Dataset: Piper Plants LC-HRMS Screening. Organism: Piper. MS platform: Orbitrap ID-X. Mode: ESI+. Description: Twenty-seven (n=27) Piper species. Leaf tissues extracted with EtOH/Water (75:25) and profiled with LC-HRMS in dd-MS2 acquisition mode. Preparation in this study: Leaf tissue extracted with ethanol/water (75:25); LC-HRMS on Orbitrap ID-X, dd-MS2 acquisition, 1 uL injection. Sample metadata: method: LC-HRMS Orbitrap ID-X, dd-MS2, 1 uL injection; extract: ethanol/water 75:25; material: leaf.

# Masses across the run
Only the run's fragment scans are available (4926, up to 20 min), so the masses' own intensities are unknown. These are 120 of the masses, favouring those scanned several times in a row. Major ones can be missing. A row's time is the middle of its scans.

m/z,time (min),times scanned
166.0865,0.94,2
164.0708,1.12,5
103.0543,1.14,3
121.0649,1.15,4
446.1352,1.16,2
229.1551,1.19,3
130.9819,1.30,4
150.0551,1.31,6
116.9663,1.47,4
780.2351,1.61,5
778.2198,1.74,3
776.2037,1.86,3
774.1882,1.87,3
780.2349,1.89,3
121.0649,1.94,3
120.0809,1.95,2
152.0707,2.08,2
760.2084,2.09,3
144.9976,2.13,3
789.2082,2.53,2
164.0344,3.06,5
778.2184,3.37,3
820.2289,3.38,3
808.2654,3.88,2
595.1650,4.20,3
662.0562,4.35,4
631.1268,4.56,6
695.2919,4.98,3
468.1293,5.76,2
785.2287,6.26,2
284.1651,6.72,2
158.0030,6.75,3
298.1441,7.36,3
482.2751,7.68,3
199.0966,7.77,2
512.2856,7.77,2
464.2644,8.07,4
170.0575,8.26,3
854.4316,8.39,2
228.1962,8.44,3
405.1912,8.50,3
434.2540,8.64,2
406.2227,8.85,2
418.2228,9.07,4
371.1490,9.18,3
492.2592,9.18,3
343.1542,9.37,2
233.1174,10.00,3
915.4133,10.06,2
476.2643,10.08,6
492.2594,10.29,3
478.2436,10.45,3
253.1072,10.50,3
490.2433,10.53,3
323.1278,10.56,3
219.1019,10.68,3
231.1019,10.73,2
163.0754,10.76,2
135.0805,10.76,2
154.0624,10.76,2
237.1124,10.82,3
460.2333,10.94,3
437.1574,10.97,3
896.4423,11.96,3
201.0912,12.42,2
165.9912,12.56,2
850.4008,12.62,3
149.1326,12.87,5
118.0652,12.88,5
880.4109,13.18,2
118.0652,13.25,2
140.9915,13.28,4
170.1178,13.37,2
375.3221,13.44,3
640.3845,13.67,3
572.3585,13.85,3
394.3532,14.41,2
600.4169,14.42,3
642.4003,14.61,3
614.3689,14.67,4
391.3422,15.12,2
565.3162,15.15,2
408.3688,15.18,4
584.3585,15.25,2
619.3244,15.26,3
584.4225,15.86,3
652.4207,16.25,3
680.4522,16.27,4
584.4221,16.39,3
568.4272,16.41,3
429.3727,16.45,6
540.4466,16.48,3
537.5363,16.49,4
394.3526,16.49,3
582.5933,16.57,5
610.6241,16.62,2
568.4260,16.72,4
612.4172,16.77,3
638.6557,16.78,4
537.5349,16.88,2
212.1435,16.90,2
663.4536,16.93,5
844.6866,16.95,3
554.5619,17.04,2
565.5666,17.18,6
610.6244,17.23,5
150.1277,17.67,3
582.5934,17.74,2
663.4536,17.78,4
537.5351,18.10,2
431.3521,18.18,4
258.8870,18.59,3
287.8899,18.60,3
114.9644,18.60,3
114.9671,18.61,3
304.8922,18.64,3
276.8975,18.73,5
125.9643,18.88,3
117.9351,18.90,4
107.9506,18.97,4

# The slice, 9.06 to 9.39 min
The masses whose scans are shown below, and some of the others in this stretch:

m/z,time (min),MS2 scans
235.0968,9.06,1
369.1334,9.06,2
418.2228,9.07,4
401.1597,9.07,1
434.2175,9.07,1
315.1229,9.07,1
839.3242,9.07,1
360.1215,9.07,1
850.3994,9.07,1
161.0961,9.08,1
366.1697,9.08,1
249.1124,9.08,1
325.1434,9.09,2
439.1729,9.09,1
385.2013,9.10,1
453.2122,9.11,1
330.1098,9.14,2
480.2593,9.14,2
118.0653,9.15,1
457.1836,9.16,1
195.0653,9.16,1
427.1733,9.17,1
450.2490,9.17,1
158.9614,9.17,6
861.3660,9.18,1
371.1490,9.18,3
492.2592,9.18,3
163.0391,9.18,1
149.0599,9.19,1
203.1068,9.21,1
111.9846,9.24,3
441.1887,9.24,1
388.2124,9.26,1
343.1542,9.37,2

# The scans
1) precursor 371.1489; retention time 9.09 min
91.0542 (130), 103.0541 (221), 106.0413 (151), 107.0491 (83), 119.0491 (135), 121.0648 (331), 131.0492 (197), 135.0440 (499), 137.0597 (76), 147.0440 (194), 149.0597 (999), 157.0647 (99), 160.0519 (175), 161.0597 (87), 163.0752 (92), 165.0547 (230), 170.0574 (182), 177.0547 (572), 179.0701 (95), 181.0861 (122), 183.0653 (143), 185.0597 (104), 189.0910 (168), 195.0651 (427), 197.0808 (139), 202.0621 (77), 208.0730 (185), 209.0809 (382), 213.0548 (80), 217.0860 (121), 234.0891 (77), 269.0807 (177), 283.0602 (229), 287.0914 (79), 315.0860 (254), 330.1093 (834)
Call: Composition C21H23O6+; not identified further.
Fragment ions:
- m/z 91.0542 C7H7+
- m/z 103.0541 C8H7+
- m/z 106.0413 C7H6O+•
- m/z 107.0491 C7H7O+
- m/z 119.0491 C8H7O+
- m/z 121.0648 C8H9O+
- m/z 131.0492 C9H7O+
- m/z 135.0440 C8H7O2+
- m/z 137.0597 C8H9O2+
- m/z 147.0440 C9H7O2+
- m/z 149.0597 C9H9O2+
- m/z 157.0647 C11H9O+
- m/z 160.0519 C10H8O2+•
- m/z 161.0597 C10H9O2+
- m/z 163.0752 C10H11O2+
- m/z 165.0547 C9H9O3+
- m/z 170.0574 C8H10O4+•
- m/z 177.0547 C10H9O3+
- m/z 179.0701 C10H11O3+
- m/z 181.0861 C10H13O3+
- m/z 183.0653 C9H11O4+
- m/z 185.0597 C12H9O2+
- m/z 189.0910 C12H13O2+
- m/z 195.0651 C10H11O4+
- m/z 197.0808 C10H13O4+
- m/z 208.0730 C11H12O4+•
- m/z 209.0809 C11H13O4+
- m/z 213.0548 C13H9O3+
- m/z 217.0860 C13H13O3+
- m/z 269.0807 C16H13O4+
- m/z 283.0602 C16H11O5+ loss of C5H12O
- m/z 287.0914 C16H15O5+ loss of C5H8O
- m/z 315.0860 C17H15O6+ loss of C4H8
- m/z 330.1093 C18H18O6+•

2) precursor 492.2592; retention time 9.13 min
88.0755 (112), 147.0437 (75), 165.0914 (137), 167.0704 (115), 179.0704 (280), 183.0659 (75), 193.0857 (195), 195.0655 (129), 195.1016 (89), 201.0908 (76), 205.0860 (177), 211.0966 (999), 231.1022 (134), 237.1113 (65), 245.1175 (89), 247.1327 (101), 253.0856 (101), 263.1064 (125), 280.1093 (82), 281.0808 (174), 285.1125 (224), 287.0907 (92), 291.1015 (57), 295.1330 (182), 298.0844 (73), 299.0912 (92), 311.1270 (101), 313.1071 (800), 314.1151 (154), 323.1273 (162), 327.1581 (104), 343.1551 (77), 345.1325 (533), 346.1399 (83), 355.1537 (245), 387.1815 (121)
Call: Ion C26H38NO8+, likely [M+NH4]+ of C26H34O8; structure open.
Fragment ions:
- m/z 147.0437 C9H7O2+
- m/z 165.0914 C10H13O2+
- m/z 167.0704 C9H11O3+
- m/z 179.0704 C10H11O3+
- m/z 183.0659 C9H11O4+
- m/z 193.0857 C11H13O3+
- m/z 195.0655 C10H11O4+
- m/z 195.1016 C11H15O3+
- m/z 201.0908 C13H13O2+
- m/z 205.0860 C12H13O3+
- m/z 211.0966 C11H15O4+
- m/z 231.1022 C14H15O3+
- m/z 237.1113 C13H17O4+
- m/z 245.1175 C15H17O3+
- m/z 247.1327 C15H19O3+
- m/z 253.0856 C16H13O3+
- m/z 263.1064 C18H15O2+
- m/z 285.1125 C17H17O4+
- m/z 287.0907 C16H15O5+
- m/z 314.1151 C18H18O5+•
- m/z 327.1581 C20H23O4+
- m/z 345.1325 C19H21O6+
- m/z 387.1815 C25H25NO3+•

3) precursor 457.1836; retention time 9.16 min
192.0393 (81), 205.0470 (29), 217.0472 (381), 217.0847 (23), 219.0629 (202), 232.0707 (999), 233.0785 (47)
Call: Ion C23H30NaO8+, likely [M+Na]+ of C23H30O8; structure open.
Ranked candidates for C23H30O8 [M+Na]+:
- C=CCc1cc(OC)c(OC(C)C(O)c2cc(OC)c(OC)c(OC)c2)c(OC)c1O (in silico) (0.14)
- none of these (0.86)
Fragment ions:
- m/z 217.0472 C10H10NaO4+
- m/z 219.0629 C10H12NaO4+
- m/z 232.0707 C11H13NaO4+•
- m/z 233.0785 C11H14NaO4+

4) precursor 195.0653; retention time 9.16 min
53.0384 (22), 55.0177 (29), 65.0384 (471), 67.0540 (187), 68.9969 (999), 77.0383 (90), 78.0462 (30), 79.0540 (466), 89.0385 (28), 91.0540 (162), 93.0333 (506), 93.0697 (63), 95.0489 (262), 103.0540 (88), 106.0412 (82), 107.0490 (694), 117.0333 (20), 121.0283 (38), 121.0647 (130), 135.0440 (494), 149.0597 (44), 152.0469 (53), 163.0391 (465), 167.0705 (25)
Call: Composition C10H11O4+; not identified further. Possibly formed in the source.
Fragment ions:
- m/z 65.0384 C5H5+
- m/z 67.0540 C5H7+
- m/z 68.9969 C3HO2+
- m/z 77.0383 C6H5+
- m/z 79.0540 C6H7+
- m/z 91.0540 C7H7+
- m/z 93.0333 C6H5O+
- m/z 93.0697 C7H9+
- m/z 95.0489 C6H7O+
- m/z 103.0540 C8H7+ loss of C2H4O4
- m/z 107.0490 C7H7O+ loss of C3H4O3
- m/z 121.0647 C8H9O+ loss of C2H2O3
- m/z 135.0440 C8H7O2+ loss of C2H4O2
- m/z 149.0597 C9H9O2+ loss of CH2O2
- m/z 163.0391 C9H7O3+ loss of CH4O

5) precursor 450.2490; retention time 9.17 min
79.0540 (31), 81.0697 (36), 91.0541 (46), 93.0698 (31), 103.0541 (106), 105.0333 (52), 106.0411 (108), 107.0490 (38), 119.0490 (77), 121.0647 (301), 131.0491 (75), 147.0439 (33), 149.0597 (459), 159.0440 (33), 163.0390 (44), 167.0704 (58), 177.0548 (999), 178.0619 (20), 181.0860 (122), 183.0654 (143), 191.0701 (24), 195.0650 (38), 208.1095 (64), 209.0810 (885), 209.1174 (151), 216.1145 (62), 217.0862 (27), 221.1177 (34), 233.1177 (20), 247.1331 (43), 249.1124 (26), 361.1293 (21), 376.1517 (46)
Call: Tentative composition C24H36NO7+.
Fragment ions:
- m/z 91.0541 C7H7+
- m/z 103.0541 C8H7+
- m/z 105.0333 C7H5O+
- m/z 106.0411 C7H6O+•
- m/z 119.0490 C8H7O+
- m/z 121.0647 C8H9O+
- m/z 131.0491 C9H7O+
- m/z 149.0597 C9H9O2+
- m/z 163.0390 C9H7O3+
- m/z 167.0704 C9H11O3+
- m/z 177.0548 C10H9O3+
- m/z 181.0860 C10H13O3+
- m/z 183.0654 C9H11O4+
- m/z 209.0810 C11H13O4+
- m/z 209.1174 C12H17O3+
- m/z 247.1331 C15H19O3+

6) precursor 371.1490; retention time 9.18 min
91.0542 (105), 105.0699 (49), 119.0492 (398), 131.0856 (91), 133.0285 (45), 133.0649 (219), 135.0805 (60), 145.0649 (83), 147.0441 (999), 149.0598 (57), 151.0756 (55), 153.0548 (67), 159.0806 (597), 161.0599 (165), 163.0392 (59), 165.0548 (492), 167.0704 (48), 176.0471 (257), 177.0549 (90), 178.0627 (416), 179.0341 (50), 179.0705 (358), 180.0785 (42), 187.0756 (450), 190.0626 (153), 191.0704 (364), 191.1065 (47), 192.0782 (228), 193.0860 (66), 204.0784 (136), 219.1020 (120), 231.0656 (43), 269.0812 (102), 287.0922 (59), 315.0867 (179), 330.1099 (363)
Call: Composition C21H23O6+; not identified further.
Fragment ions:
- m/z 91.0542 C7H7+
- m/z 105.0699 C8H9+
- m/z 119.0492 C8H7O+
- m/z 131.0856 C10H11+
- m/z 133.0285 C8H5O2+
- m/z 133.0649 C9H9O+
- m/z 135.0805 C9H11O+
- m/z 145.0649 C10H9O+
- m/z 147.0441 C9H7O2+
- m/z 149.0598 C9H9O2+
- m/z 151.0756 C9H11O2+
- m/z 153.0548 C8H9O3+
- m/z 159.0806 C11H11O+
- m/z 161.0599 C10H9O2+
- m/z 163.0392 C9H7O3+
- m/z 165.0548 C9H9O3+
- m/z 167.0704 C9H11O3+
- m/z 176.0471 C10H8O3+•
- m/z 177.0549 C10H9O3+
- m/z 178.0627 C10H10O3+•
- m/z 179.0341 C9H7O4+
- m/z 179.0705 C10H11O3+
- m/z 187.0756 C12H11O2+
- m/z 190.0626 C11H10O3+•
- m/z 191.0704 C11H11O3+
- m/z 191.1065 C12H15O2+
- m/z 192.0782 C11H12O3+•
- m/z 193.0860 C11H13O3+
- m/z 204.0784 C12H12O3+•
- m/z 219.1020 C13H15O3+
- m/z 231.0656 C13H11O4+
- m/z 269.0812 C16H13O4+
- m/z 315.0867 C17H15O6+ loss of C4H8
- m/z 330.1099 C18H18O6+•

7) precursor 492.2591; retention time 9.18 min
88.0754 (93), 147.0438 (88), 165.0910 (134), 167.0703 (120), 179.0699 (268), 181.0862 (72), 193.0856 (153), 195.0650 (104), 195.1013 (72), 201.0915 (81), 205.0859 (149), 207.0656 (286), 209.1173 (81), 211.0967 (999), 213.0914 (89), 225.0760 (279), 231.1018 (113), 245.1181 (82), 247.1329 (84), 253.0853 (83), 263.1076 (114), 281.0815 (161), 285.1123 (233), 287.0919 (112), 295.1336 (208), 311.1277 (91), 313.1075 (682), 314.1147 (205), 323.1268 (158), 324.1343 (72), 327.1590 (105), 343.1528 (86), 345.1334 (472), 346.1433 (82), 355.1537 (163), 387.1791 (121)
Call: Ion C26H38NO8+, likely [M+NH4]+ of C26H34O8; structure open.
Fragment ions:
- m/z 147.0438 C9H7O2+
- m/z 165.0910 C10H13O2+
- m/z 167.0703 C9H11O3+
- m/z 179.0699 C10H11O3+
- m/z 181.0862 C10H13O3+
- m/z 193.0856 C11H13O3+
- m/z 195.0650 C10H11O4+
- m/z 195.1013 C11H15O3+
- m/z 201.0915 C13H13O2+
- m/z 205.0859 C12H13O3+
- m/z 207.0656 C11H11O4+
- m/z 209.1173 C12H17O3+
- m/z 211.0967 C11H15O4+
- m/z 213.0914 C14H13O2+
- m/z 225.0760 C11H13O5+
- m/z 231.1018 C14H15O3+
- m/z 247.1329 C15H19O3+
- m/z 253.0853 C16H13O3+
- m/z 285.1123 C17H17O4+
- m/z 287.0919 C16H15O5+
- m/z 314.1147 C18H18O5+•
- m/z 327.1590 C20H23O4+
- m/z 343.1528 C20H23O5+
- m/z 345.1334 C19H21O6+
- m/z 387.1791 C22H27O6+

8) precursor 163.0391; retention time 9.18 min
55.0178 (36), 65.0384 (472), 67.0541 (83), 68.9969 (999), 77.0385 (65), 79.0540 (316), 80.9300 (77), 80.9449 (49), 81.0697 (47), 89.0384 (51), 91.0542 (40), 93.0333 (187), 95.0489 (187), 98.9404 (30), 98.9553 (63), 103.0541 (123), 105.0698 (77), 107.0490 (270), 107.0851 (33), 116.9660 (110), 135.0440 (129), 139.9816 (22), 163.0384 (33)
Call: Composition C9H7O3+; not identified further.
Fragment ions:
- m/z 65.0384 C5H5+ loss of C4H2O3
- m/z 68.9969 C3HO2+ loss of C6H6O
- m/z 77.0385 C6H5+ loss of C3H2O3
- m/z 79.0540 C6H7+ loss of C3O3
- m/z 89.0384 C7H5+ loss of C2H2O3
- m/z 93.0333 C6H5O+ loss of C3H2O2
- m/z 107.0490 C7H7O+ loss of C2O2
- m/z 135.0440 C8H7O2+ loss of CO
- m/z 163.0384 C9H7O3+ (precursor)

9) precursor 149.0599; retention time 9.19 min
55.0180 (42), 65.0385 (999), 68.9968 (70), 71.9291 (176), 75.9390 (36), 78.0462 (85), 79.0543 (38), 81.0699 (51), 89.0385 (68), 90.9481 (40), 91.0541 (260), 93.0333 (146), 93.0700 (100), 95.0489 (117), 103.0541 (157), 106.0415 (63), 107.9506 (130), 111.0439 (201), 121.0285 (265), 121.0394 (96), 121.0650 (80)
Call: Composition C9H9O2+; not identified further.
Fragment ions:
- m/z 55.0180 C3H3O+ loss of C6H6O
- m/z 65.0385 C5H5+ loss of C4H4O2
- m/z 68.9968 C3HO2+ loss of C6H8
- m/z 89.0385 C7H5+ loss of C2H4O2
- m/z 91.0541 C7H7+ loss of C2H2O2
- m/z 93.0333 C6H5O+ loss of C3H4O
- m/z 93.0700 C7H9+ loss of C2O2
- m/z 95.0489 C6H7O+ loss of C3H2O
- m/z 103.0541 C8H7+ loss of CH2O2
- m/z 111.0439 C6H7O2+ loss of C3H2
- m/z 121.0285 C7H5O2+ loss of C2H4
- m/z 121.0650 C8H9O+ loss of CO

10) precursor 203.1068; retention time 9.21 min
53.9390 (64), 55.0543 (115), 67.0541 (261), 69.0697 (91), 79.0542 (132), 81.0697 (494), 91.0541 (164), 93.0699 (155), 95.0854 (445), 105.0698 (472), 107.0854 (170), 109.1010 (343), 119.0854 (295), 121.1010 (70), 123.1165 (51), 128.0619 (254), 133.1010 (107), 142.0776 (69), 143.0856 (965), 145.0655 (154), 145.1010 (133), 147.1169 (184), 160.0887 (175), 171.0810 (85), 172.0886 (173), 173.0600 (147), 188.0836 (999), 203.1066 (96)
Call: Composition C13H15O2+; not identified further.
Fragment ions:
- m/z 55.0543 C4H7+
- m/z 67.0541 C5H7+
- m/z 69.0697 C5H9+
- m/z 79.0542 C6H7+
- m/z 81.0697 C6H9+
- m/z 91.0541 C7H7+
- m/z 93.0699 C7H9+
- m/z 95.0854 C7H11+
- m/z 105.0698 C8H9+ loss of C5H6O2
- m/z 107.0854 C8H11+ loss of C5H4O2
- m/z 119.0854 C9H11+ loss of C4H4O2
- m/z 121.1010 C9H13+ loss of C4H2O2
- m/z 128.0619 C10H8+•
- m/z 133.1010 C10H13+ loss of C3H2O2
- m/z 143.0856 C11H11+ loss of C2H4O2
- m/z 145.0655 C10H9O+ loss of C3H6O
- m/z 145.1010 C11H13+ loss of C2H2O2
- m/z 147.1169 C11H15+ loss of C2O2
- m/z 160.0887 C11H12O+•
- m/z 171.0810 C12H11O+ loss of CH4O
- m/z 172.0886 C12H12O+•
- m/z 173.0600 C11H9O2+ loss of C2H6
- m/z 188.0836 C12H12O2+•
- m/z 203.1066 C13H15O2+ (precursor)

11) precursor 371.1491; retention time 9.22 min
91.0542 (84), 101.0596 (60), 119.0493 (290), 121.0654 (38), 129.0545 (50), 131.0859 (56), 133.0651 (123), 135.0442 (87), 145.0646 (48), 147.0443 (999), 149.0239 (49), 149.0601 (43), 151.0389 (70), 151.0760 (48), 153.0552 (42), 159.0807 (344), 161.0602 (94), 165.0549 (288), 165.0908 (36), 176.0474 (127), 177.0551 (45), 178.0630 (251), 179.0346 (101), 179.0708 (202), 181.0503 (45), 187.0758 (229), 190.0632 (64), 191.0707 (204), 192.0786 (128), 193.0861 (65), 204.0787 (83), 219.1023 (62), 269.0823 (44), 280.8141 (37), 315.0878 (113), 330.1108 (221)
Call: Ion C21H23O6+, likely [M+H]+ of C21H22O6; structure open.
Ranked candidates for C21H22O6 [M+H]+:
- C=CCOc1cc2c(cc1OC)C(C)C(c1cc(OC)c3c(c1)OCO3)O2 (0.04)
- C=CCC12C=C(OC)C(=O)C=C1OC(c1cc(OC)c3c(c1)OCO3)C2C (0.04)
- C=CCC12C=C(OC)C(=O)C(C1=O)C(c1cc(OC)c3c(c1)OCO3)C2C (0.04)
- none of these (0.88)
Fragment ions:
- m/z 91.0542 C7H7+
- m/z 101.0596 C5H9O2+
- m/z 119.0493 C8H7O+
- m/z 129.0545 C6H9O3+
- m/z 131.0859 C10H11+
- m/z 133.0651 C9H9O+
- m/z 135.0442 C8H7O2+
- m/z 145.0646 C10H9O+
- m/z 147.0443 C9H7O2+
- m/z 149.0239 C8H5O3+
- m/z 149.0601 C9H9O2+
- m/z 151.0389 C8H7O3+
- m/z 151.0760 C9H11O2+
- m/z 153.0552 C8H9O3+
- m/z 159.0807 C11H11O+
- m/z 161.0602 C10H9O2+
- m/z 165.0549 C9H9O3+
- m/z 176.0474 C10H8O3+•
- m/z 177.0551 C10H9O3+
- m/z 178.0630 C10H10O3+•
- m/z 179.0346 C9H7O4+
- m/z 179.0708 C10H11O3+
- m/z 181.0503 C9H9O4+
- m/z 187.0758 C12H11O2+
- m/z 191.0707 C11H11O3+
- m/z 192.0786 C11H12O3+•
- m/z 193.0861 C11H13O3+
- m/z 219.1023 C13H15O3+

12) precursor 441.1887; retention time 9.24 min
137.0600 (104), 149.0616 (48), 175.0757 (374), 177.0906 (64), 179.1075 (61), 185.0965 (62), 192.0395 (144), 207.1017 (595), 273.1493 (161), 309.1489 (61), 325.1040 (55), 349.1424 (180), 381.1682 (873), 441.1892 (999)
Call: Tentative composition C23H30NaO7+.
Fragment ions:
- m/z 137.0600 C8H9O2+
- m/z 175.0757 C11H11O2+
- m/z 177.0906 C11H13O2+
- m/z 179.1075 C11H15O2+
- m/z 185.0965 C13H13O+
- m/z 192.0395 C8H9NaO4+•
- m/z 207.1017 C12H15O3+
- m/z 309.1489 C20H21O3+
- m/z 325.1040 C17H18NaO5+
- m/z 349.1424 C22H21O4+
- m/z 381.1682 C23H25O5+
- m/z 441.1892 C23H30NaO7+ (precursor)

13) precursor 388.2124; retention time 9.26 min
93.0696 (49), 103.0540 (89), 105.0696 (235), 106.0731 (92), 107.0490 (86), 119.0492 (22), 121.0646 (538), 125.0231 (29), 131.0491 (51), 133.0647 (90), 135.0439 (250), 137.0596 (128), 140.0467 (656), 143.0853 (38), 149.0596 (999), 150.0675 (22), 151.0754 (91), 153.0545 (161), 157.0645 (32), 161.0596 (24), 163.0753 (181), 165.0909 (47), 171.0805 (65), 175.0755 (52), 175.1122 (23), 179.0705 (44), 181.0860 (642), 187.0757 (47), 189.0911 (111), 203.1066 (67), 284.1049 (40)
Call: Tentative composition C22H30NO5+.
Fragment ions:
- m/z 93.0696 C7H9+
- m/z 103.0540 C8H7+
- m/z 105.0696 C8H9+
- m/z 107.0490 C7H7O+
- m/z 121.0646 C8H9O+
- m/z 131.0491 C9H7O+
- m/z 133.0647 C9H9O+
- m/z 135.0439 C8H7O2+
- m/z 137.0596 C8H9O2+
- m/z 140.0467 C7H8O3+•
- m/z 149.0596 C9H9O2+
- m/z 151.0754 C9H11O2+
- m/z 153.0545 C8H9O3+
- m/z 163.0753 C10H11O2+
- m/z 165.0909 C10H13O2+
- m/z 171.0805 C12H11O+
- m/z 175.0755 C11H11O2+
- m/z 179.0705 C10H11O3+
- m/z 181.0860 C10H13O3+
- m/z 187.0757 C12H11O2+
- m/z 189.0911 C12H13O2+
- m/z 203.1066 C13H15O2+

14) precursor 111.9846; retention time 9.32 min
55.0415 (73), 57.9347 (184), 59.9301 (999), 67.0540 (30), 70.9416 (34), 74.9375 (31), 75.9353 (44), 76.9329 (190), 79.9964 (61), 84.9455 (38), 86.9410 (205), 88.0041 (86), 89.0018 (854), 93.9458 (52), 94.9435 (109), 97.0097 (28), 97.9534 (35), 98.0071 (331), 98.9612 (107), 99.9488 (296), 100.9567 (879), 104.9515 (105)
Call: Likely inorganic or metal-containing ion.

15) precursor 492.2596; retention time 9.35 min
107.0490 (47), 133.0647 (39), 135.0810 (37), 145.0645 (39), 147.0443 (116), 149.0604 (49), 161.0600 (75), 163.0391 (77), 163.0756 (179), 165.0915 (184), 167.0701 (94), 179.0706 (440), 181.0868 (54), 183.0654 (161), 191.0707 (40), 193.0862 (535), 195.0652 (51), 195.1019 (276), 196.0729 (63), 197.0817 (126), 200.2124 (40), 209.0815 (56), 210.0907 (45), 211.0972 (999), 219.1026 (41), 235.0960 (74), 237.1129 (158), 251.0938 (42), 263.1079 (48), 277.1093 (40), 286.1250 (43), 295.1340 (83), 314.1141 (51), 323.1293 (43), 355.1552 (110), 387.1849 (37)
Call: Ion C26H38NO8+, likely [M+NH4]+ of C26H34O8; structure open.
Fragment ions:
- m/z 107.0490 C7H7O+
- m/z 147.0443 C9H7O2+
- m/z 149.0604 C9H9O2+
- m/z 161.0600 C10H9O2+
- m/z 163.0391 C9H7O3+
- m/z 163.0756 C10H11O2+
- m/z 165.0915 C10H13O2+
- m/z 167.0701 C9H11O3+
- m/z 179.0706 C10H11O3+
- m/z 181.0868 C10H13O3+
- m/z 183.0654 C9H11O4+
- m/z 193.0862 C11H13O3+
- m/z 195.0652 C10H11O4+
- m/z 195.1019 C11H15O3+
- m/z 197.0817 C10H13O4+
- m/z 209.0815 C11H13O4+
- m/z 210.0907 C14H12NO+
- m/z 211.0972 C11H15O4+
- m/z 235.0960 C13H15O4+
- m/z 237.1129 C13H17O4+

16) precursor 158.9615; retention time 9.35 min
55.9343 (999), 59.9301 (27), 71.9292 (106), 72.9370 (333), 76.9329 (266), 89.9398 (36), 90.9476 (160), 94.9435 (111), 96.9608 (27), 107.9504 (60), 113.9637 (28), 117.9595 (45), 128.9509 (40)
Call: Likely salt cluster ion.

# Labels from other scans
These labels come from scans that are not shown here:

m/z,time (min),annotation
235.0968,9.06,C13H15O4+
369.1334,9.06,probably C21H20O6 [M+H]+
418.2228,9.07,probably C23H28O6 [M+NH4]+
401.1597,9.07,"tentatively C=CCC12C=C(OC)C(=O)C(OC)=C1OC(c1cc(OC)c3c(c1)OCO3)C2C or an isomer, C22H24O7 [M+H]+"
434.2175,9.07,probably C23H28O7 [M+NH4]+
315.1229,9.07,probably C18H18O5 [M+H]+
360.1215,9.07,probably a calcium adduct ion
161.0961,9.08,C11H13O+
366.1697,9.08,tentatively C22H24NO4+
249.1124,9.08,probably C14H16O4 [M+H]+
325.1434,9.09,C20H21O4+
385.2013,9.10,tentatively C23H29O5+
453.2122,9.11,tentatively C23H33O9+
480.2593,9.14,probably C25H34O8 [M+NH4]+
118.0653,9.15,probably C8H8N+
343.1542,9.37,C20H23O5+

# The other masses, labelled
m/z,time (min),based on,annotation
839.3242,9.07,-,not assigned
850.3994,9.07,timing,probably [2M+NH4]+ of the molecule that gives 434.2175 (C23H28O7)
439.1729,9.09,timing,probably [M+Na]+ of the molecule that gives 434.2175 (C23H28O7)
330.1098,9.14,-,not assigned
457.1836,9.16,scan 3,probably C23H30O8 [M+Na]+
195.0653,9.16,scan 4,C10H11O4+
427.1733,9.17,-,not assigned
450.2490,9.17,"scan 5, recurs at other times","tentatively C24H36NO7+ (perhaps background, or a peak's tail)"
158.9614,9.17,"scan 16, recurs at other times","probably a salt cluster ion (perhaps background, or a peak's tail)"
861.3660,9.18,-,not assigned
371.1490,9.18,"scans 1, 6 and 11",probably C21H22O6 [M+H]+
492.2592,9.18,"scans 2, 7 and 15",probably C26H34O8 [M+NH4]+
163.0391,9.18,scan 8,C9H7O3+
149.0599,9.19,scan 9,C9H9O2+
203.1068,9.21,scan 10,C13H15O2+
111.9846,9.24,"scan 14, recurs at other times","probably an inorganic or metal-containing ion (perhaps background, or a peak's tail)"
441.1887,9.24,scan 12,tentatively C23H30NaO7+
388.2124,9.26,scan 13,tentatively C22H30NO5+

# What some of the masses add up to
- At 9.07 min, 3 masses probably come from one molecule, C23H28O7: 434.2175 [M+NH4]+, 439.1729 [M+Na]+ and 850.3994 [2M+NH4]+.